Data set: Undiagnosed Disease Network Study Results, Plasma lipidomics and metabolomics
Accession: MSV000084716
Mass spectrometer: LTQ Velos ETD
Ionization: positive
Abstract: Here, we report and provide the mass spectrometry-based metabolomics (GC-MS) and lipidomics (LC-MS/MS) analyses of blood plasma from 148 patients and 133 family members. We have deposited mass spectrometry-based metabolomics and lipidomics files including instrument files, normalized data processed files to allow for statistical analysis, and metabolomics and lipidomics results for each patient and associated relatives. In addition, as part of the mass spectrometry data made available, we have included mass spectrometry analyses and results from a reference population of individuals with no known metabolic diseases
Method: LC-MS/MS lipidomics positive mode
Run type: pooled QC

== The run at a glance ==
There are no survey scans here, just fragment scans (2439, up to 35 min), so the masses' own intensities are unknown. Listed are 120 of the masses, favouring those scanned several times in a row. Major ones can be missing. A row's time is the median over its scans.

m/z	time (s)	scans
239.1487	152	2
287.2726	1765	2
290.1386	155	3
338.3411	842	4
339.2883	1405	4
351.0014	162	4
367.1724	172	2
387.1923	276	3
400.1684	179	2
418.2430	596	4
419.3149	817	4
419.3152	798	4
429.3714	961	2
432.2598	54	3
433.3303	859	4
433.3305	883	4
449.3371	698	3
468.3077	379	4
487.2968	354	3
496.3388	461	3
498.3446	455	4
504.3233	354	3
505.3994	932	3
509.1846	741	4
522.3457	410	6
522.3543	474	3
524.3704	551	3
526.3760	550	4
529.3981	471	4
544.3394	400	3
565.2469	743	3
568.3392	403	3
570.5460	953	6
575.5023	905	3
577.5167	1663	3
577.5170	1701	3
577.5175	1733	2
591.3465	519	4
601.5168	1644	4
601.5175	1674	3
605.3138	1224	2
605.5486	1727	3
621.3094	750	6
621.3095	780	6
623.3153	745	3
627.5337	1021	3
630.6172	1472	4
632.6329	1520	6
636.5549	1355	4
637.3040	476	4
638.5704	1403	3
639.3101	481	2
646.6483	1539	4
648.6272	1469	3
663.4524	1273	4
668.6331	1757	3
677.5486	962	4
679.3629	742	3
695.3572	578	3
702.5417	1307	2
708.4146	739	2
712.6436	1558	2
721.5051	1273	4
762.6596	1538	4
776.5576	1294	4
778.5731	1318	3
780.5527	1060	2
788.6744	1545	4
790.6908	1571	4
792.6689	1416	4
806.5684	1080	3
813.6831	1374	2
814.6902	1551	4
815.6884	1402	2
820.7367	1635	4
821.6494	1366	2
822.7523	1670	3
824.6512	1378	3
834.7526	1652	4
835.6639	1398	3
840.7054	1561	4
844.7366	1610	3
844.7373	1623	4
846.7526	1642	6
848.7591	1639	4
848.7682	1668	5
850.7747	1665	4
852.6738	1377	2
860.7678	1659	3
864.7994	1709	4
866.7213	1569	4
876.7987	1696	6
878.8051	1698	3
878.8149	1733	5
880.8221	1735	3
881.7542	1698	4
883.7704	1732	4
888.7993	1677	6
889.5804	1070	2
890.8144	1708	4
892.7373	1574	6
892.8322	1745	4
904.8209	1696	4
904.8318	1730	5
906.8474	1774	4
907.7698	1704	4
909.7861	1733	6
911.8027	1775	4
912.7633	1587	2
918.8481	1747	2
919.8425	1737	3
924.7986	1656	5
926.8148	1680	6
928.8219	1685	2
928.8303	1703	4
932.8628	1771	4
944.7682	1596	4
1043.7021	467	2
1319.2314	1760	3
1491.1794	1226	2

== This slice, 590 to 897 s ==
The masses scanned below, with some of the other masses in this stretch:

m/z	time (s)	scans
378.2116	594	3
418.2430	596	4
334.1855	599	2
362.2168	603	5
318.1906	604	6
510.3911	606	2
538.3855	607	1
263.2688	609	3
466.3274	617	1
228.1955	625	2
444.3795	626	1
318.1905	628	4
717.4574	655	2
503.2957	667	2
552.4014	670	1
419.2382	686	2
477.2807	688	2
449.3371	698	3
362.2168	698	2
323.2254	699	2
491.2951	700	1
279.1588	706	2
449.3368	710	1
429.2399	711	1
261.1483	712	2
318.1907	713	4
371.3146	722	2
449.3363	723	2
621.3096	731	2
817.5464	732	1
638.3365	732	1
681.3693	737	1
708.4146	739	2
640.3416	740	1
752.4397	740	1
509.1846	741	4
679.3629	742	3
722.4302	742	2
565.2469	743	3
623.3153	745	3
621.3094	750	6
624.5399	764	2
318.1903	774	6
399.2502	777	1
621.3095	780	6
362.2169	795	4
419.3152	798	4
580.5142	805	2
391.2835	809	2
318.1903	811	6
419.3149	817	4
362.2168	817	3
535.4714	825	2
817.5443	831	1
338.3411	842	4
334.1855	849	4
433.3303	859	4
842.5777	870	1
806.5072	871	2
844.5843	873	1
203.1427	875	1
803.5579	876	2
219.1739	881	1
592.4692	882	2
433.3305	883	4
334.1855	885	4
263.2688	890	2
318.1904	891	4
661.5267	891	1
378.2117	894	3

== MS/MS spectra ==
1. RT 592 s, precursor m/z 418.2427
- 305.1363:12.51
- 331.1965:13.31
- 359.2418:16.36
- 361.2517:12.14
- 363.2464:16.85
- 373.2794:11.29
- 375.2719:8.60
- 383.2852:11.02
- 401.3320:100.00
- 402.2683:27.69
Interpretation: Best ion formula, uncertain: C20H36NO8+. This scan alone may not settle the call. Much of the strong signal is not assigned to this ion.

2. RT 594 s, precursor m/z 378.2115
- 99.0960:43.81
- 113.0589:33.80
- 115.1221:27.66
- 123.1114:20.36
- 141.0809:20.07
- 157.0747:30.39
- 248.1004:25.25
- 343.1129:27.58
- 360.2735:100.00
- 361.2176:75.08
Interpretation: No annotation.

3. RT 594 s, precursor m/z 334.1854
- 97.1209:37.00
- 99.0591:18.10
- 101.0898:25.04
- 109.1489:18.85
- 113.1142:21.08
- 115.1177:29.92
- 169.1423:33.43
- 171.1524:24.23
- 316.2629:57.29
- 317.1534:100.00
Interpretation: The ion is C15H28NO7+. This scan alone may not settle the call. Much of the strong signal is not assigned to this ion.

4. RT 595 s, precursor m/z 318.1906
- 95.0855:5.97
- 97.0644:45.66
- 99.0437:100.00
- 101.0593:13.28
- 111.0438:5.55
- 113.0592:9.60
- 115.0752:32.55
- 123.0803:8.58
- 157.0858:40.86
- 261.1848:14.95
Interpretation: The ion is C15H28NO6+.
Fragment ions:
95.0855 C7H11+
97.0644 C6H9O+
99.0437 C5H7O2+
101.0593 C5H9O2+
111.0438 C6H7O2+
113.0592 C6H9O2+
115.0752 C6H11O2+
123.0803 C8H11O+
157.0858 C8H13O3+

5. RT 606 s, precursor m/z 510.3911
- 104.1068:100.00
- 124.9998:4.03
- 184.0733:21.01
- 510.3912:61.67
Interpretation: Probably LPC O-18:0, C26H56NO6P, as [M+H]+.
Fragment ions:
104.1068 C5H14NO+
124.9998 C2H6O4P+
184.0733 C5H15NO4P+
510.3912 precursor

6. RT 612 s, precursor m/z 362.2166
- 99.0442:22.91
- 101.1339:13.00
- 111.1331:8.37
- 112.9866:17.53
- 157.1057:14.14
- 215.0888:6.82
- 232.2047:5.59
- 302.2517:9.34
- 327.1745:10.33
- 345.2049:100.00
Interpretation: The ion is C17H32NO7+. This scan alone may not settle the call.

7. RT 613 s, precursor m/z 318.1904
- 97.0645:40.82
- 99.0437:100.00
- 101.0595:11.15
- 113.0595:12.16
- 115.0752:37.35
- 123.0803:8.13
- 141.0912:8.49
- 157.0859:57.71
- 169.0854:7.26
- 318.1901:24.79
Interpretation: The ion is C15H28NO6+.
Fragment ions:
97.0645 C6H9O+
99.0437 C5H7O2+
101.0595 C5H9O2+
113.0595 C6H9O2+
115.0752 C6H11O2+
123.0803 C8H11O+
141.0912 C8H13O2+
157.0859 C8H13O3+
169.0854 C9H13O3+
318.1901 precursor

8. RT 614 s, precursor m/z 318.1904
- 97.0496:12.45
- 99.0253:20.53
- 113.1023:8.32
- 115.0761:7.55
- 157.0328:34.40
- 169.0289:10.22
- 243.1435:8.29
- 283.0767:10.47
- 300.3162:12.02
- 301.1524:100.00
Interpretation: The ion is C15H28NO6+. This scan alone may not settle the call.

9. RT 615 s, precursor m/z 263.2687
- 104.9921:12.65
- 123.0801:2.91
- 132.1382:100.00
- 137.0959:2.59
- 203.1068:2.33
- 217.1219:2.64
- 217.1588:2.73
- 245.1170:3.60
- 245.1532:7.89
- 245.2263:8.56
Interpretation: Best ion formula, uncertain: C14H35N2O2+.
Fragment ions:
132.1382 C7H18NO+

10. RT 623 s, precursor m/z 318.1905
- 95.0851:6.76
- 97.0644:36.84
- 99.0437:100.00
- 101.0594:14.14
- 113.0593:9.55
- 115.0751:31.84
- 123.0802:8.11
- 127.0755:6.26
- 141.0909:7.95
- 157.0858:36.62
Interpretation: C15H28NO6+; most likely C15H24O6 as [M+NH4]+. No structure assigned.
Fragment ions:
95.0851 C7H11+
97.0644 C6H9O+
99.0437 C5H7O2+
101.0594 C5H9O2+
113.0593 C6H9O2+
115.0751 C6H11O2+
123.0802 C8H11O+
127.0755 C7H11O2+
141.0909 C8H13O2+
157.0858 C8H13O3+

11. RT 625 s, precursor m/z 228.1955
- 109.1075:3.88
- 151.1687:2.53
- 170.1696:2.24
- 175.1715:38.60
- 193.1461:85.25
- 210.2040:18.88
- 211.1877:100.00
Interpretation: The ion is C13H26NO2+. This scan alone may not settle the call. Much of the strong signal is not assigned to this ion.

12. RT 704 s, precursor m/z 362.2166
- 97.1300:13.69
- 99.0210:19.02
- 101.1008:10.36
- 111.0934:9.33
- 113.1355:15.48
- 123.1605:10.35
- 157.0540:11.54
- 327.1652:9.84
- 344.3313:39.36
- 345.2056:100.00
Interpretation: The ion is C17H32NO7+. This scan alone may not settle the call.

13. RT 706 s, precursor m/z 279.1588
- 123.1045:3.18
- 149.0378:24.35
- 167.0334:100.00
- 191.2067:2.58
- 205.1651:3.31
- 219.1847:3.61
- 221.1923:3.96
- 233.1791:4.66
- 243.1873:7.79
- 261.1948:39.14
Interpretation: Best ion formula, uncertain: C16H23O4+.
Fragment ions:
167.0334 C8H7O4+
Candidates for C16H22O4 [M+H]+, with the chance of each:
Dibutyl terephthalate, CCCCOC(=O)c1ccc(C(=O)OCCCC)cc1, p=0.10
Mono(2-ethylhexyl) terephthalate, CCCCC(CC)COC(=O)c1ccc(C(=O)O)cc1, p=0.04
not listed, p=0.86

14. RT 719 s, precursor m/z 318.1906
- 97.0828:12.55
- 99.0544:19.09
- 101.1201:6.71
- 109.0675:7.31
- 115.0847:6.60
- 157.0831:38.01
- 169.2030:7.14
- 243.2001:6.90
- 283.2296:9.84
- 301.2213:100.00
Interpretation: The ion is C15H28NO6+. This scan alone may not settle the call. Much of the strong signal is not assigned to this ion.

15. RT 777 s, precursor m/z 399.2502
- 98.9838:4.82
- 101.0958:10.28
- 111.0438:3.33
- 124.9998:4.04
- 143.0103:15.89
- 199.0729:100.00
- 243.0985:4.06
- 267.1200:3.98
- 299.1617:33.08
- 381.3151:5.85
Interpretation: C18H39O7P, [M+H]+: Tri(butoxyethyl)phosphate or an isomer (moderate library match). CCCCOCCOP(=O)(OCCOCCCC)OCCOCCCC. Belongs to Organic acids and derivatives / Organic phosphoric acids and derivatives.
Fragment ions:
98.9838 H4O4P+
101.0958 C6H13O+
124.9998 C2H6O4P+
143.0103 C2H8O5P+
199.0729 C6H16O5P+
243.0985 C8H20O6P+
299.1617 C12H28O6P+

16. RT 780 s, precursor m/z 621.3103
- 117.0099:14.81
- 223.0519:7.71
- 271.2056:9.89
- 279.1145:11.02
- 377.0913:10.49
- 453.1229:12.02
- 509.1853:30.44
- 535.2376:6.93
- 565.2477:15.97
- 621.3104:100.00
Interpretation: C33H51O7P2+; most likely C33H50O7P2 as [M+H]+. No structure assigned. Likely class: Benzene and substituted derivatives.
Fragment ions:
223.0519 C11H12O3P+
271.2056 C19H27O+
279.1145 C15H20O3P+
377.0913 C15H23O7P2+
453.1229 C21H27O7P2+
509.1853 C25H35O7P2+
535.2376 C28H41O6P2+ (C5H10O lost)
565.2477 C29H43O7P2+ (C4H8 lost)
621.3104 precursor

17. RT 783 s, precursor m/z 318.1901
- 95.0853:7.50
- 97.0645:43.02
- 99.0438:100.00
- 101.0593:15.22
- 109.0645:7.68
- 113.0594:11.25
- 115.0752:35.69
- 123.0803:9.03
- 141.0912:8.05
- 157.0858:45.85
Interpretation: C15H28NO6+; most likely C15H24O6 as [M+NH4]+. No structure assigned.
Fragment ions:
95.0853 C7H11+
97.0645 C6H9O+
99.0438 C5H7O2+
101.0593 C5H9O2+
109.0645 C7H9O+
113.0594 C6H9O2+
115.0752 C6H11O2+
123.0803 C8H11O+
141.0912 C8H13O2+
157.0858 C8H13O3+

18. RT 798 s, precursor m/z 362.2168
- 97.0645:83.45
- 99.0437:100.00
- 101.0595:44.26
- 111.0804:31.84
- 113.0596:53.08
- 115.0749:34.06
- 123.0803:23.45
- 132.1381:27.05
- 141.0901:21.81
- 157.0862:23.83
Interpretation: The ion is C17H32NO7+.
Fragment ions:
97.0645 C6H9O+
99.0437 C5H7O2+
101.0595 C5H9O2+
111.0804 C7H11O+
113.0596 C6H9O2+
115.0749 C6H11O2+
123.0803 C8H11O+
141.0901 C8H13O2+
157.0862 C8H13O3+

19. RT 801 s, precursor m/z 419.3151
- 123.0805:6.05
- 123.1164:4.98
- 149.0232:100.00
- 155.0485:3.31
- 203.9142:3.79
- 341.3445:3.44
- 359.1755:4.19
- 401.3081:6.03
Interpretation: The ion is C26H43O4+. Likely class: Benzene and substituted derivatives.
Fragment ions:
123.0805 C8H11O+
123.1164 C9H15+
149.0232 C8H5O3+

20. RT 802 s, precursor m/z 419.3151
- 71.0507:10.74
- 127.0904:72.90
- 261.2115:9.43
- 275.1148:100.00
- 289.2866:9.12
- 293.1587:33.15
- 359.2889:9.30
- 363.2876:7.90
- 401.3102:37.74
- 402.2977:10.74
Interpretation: Best ion formula, uncertain: C26H43O4+. Much of the strong signal is not assigned to this ion.

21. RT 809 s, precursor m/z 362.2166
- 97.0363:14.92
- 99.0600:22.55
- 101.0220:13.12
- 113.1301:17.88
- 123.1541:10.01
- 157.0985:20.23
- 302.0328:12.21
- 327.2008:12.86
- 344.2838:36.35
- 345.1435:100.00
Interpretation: The ion is C17H32NO7+. This scan alone may not settle the call.

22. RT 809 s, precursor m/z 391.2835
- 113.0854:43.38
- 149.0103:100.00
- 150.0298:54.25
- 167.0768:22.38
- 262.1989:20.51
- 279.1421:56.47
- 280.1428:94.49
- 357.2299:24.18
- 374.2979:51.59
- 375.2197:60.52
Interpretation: Best ion formula, uncertain: C24H39O4+. This scan alone may not settle the call. Much of the strong signal is not assigned to this ion.

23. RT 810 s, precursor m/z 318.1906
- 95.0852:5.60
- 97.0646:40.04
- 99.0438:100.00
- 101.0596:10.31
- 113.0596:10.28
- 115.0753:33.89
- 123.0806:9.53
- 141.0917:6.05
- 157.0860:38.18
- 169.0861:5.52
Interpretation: C15H28NO6+; most likely C15H24O6 as [M+NH4]+. No structure assigned.
Fragment ions:
95.0852 C7H11+
97.0646 C6H9O+
99.0438 C5H7O2+
101.0596 C5H9O2+
113.0596 C6H9O2+
115.0753 C6H11O2+
123.0806 C8H11O+
141.0917 C8H13O2+
157.0860 C8H13O3+
169.0861 C9H13O3+

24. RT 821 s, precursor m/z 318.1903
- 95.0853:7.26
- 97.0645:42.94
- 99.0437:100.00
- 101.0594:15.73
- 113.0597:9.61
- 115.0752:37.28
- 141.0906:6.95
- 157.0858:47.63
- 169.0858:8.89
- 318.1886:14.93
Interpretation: The ion is C15H28NO6+.
Fragment ions:
95.0853 C7H11+
97.0645 C6H9O+
99.0437 C5H7O2+
101.0594 C5H9O2+
113.0597 C6H9O2+
115.0752 C6H11O2+
141.0906 C8H13O2+
157.0858 C8H13O3+
169.0858 C9H13O3+
318.1886 precursor

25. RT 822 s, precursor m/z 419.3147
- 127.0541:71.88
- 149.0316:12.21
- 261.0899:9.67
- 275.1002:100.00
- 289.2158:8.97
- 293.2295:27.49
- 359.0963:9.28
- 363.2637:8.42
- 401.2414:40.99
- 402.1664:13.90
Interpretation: The ion is C26H43O4+. This scan alone may not settle the call. Much of the strong signal is not assigned to this ion.

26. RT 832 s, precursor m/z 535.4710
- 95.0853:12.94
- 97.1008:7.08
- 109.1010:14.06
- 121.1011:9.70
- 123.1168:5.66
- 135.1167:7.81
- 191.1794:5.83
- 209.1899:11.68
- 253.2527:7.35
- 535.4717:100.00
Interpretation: The ion is C34H63O4+. Likely class: Glycerolipids.
Fragment ions:
95.0853 C7H11+
97.1008 C7H13+
109.1010 C8H13+
121.1011 C9H13+
123.1168 C9H15+
135.1167 C10H15+
191.1794 C14H23+
209.1899 C14H25O+
253.2527 C17H33O+
535.4717 precursor

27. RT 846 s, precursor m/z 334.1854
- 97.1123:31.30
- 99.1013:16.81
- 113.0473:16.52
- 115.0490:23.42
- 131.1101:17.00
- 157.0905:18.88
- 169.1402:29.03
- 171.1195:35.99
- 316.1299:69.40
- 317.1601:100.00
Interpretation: Best ion formula, uncertain: C15H28NO7+. This scan alone may not settle the call.

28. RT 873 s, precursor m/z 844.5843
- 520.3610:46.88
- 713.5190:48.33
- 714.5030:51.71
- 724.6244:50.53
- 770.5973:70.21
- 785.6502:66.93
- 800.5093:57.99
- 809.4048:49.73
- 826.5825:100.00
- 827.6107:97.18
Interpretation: Best ion formula, uncertain: C49H83NO8P+. This scan alone may not settle the call.

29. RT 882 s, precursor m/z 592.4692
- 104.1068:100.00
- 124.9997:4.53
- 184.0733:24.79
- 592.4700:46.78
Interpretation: [M+H]+ of LPC O-24:1, C32H66NO6P.
Fragment ions:
104.1068 C5H14NO+
124.9997 C2H6O4P+
184.0733 C5H15NO4P+
592.4700 precursor

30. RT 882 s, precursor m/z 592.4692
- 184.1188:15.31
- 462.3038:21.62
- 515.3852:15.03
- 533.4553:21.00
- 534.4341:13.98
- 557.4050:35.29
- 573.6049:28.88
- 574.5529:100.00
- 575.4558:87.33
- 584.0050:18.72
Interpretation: The ion is C32H67NO6P+. This scan alone may not settle the call.

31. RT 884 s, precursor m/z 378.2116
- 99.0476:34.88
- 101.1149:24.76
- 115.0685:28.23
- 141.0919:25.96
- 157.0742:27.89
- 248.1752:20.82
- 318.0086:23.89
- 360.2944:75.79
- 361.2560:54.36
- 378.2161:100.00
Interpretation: Unassigned.

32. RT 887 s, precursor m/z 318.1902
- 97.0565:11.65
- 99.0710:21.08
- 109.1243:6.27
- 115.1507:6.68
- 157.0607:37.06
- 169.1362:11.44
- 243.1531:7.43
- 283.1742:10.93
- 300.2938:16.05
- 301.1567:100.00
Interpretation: The ion is C15H28NO6+. This scan alone may not settle the call. Much of the strong signal is not assigned to this ion.

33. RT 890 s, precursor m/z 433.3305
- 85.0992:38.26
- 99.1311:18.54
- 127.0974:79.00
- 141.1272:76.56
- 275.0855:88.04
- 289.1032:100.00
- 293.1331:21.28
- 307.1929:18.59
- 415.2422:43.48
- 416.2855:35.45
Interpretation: Best ion formula, uncertain: C27H45O4+. This scan alone may not settle the call. Much of the strong signal is not assigned to this ion.

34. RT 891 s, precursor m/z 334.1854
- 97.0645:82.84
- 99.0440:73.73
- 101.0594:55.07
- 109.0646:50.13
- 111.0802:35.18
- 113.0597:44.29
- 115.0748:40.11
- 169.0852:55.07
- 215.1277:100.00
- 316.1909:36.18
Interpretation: Best ion formula, uncertain: C15H28NO7+. The call may need more than this one scan.
Fragment ions:
97.0645 C6H9O+
99.0440 C5H7O2+
101.0594 C5H9O2+
109.0646 C7H9O+
111.0802 C7H11O+
113.0597 C6H9O2+
115.0748 C6H11O2+
169.0852 C9H13O3+
215.1277 C11H19O4+

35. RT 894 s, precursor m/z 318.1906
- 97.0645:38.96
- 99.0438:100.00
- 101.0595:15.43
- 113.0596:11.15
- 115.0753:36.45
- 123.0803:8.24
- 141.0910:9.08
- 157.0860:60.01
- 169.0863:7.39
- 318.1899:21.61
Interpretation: The ion is C15H28NO6+.
Fragment ions:
97.0645 C6H9O+
99.0438 C5H7O2+
101.0595 C5H9O2+
113.0596 C6H9O2+
115.0753 C6H11O2+
123.0803 C8H11O+
141.0910 C8H13O2+
157.0860 C8H13O3+
169.0863 C9H13O3+
318.1899 precursor

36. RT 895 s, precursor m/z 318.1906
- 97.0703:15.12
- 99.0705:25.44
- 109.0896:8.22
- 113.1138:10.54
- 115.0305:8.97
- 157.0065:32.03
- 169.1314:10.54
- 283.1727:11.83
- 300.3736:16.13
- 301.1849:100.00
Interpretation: The ion is C15H28NO6+. This scan alone may not settle the call. Much of the strong signal is not assigned to this ion.

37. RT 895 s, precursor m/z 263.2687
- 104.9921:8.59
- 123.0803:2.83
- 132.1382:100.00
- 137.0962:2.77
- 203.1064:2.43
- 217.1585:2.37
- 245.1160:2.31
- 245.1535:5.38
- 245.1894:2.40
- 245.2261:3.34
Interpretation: Best ion formula, uncertain: C14H35N2O2+.
Fragment ions:
132.1382 C7H18NO+

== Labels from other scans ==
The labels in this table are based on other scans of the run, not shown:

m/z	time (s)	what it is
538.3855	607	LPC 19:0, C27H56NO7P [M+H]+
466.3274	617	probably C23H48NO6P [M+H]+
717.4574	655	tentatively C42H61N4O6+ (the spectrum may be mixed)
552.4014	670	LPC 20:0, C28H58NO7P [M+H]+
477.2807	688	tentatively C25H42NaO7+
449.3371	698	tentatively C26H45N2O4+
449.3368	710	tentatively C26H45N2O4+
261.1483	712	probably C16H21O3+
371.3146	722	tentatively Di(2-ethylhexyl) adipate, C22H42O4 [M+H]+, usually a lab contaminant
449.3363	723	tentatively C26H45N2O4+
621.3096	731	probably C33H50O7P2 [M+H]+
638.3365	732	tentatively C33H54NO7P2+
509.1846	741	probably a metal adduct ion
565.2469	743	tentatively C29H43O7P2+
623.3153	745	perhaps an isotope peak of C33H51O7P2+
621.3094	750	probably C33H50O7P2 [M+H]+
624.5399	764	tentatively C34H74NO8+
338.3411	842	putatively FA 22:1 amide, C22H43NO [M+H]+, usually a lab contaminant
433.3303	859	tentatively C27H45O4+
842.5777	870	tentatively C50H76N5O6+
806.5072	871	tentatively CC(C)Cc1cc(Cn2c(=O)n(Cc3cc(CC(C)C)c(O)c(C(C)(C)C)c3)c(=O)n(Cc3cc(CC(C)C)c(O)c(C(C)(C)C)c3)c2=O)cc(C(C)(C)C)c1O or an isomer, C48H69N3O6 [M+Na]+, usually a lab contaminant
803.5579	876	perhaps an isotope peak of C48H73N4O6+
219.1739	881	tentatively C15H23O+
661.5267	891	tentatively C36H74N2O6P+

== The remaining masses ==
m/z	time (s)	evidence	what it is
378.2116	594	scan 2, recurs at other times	unlabelled (perhaps background, or a peak's tail)
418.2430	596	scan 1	tentatively C20H36NO8+ (the spectrum may be mixed)
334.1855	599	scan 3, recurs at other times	probably C15H28NO7+ (the spectrum may be mixed) (perhaps background, or a peak's tail)
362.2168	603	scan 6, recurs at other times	probably C17H32NO7+ (perhaps background, or a peak's tail)
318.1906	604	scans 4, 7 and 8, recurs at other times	C15H28NO6+ (perhaps background, or a peak's tail)
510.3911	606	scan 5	likely LPC O-18:0, C26H56NO6P [M+H]+
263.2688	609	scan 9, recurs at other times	tentatively C14H35N2O2+ (perhaps background, or a peak's tail)
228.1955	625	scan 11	probably C13H26NO2+ (the spectrum may be mixed)
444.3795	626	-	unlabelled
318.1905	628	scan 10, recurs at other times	probably C15H24O6 [M+NH4]+ (perhaps background, or a peak's tail)
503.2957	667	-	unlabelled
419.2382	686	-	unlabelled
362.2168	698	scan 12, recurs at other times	probably C17H32NO7+ (perhaps background, or a peak's tail)
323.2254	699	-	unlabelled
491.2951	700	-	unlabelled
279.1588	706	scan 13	tentatively C16H23O4+
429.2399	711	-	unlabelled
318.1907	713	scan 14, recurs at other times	probably C15H28NO6+ (the spectrum may be mixed) (perhaps background, or a peak's tail)
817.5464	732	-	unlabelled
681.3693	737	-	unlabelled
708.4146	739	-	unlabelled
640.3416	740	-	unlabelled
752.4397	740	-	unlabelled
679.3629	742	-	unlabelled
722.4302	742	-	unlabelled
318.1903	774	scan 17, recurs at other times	probably C15H24O6 [M+NH4]+ (perhaps background, or a peak's tail)
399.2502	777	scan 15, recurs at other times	tentatively Tri(butoxyethyl)phosphate or an isomer, C18H39O7P [M+H]+, usually a lab contaminant (perhaps background, or a peak's tail)
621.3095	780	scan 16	probably C33H50O7P2 [M+H]+
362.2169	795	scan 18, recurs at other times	C17H32NO7+ (perhaps background, or a peak's tail)
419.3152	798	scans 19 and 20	C26H43O4+
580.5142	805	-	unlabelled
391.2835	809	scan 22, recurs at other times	tentatively C24H39O4+ (the spectrum may be mixed) (perhaps background, or a peak's tail)
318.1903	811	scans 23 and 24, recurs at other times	probably C15H24O6 [M+NH4]+ (perhaps background, or a peak's tail)
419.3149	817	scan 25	probably C26H43O4+ (the spectrum may be mixed)
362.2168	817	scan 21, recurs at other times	probably C17H32NO7+ (perhaps background, or a peak's tail)
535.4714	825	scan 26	C34H63O4+
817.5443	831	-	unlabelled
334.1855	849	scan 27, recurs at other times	tentatively C15H28NO7+ (perhaps background, or a peak's tail)
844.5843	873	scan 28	tentatively C49H83NO8P+
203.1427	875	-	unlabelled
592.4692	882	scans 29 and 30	LPC O-24:1, C32H66NO6P [M+H]+
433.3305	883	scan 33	tentatively C27H45O4+ (the spectrum may be mixed)
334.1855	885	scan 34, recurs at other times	tentatively C15H28NO7+ (perhaps background, or a peak's tail)
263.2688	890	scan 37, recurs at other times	tentatively C14H35N2O2+ (perhaps background, or a peak's tail)
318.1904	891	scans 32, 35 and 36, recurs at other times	probably C15H28NO6+ (the spectrum may be mixed) (perhaps background, or a peak's tail)
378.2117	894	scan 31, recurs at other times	unlabelled (perhaps background, or a peak's tail)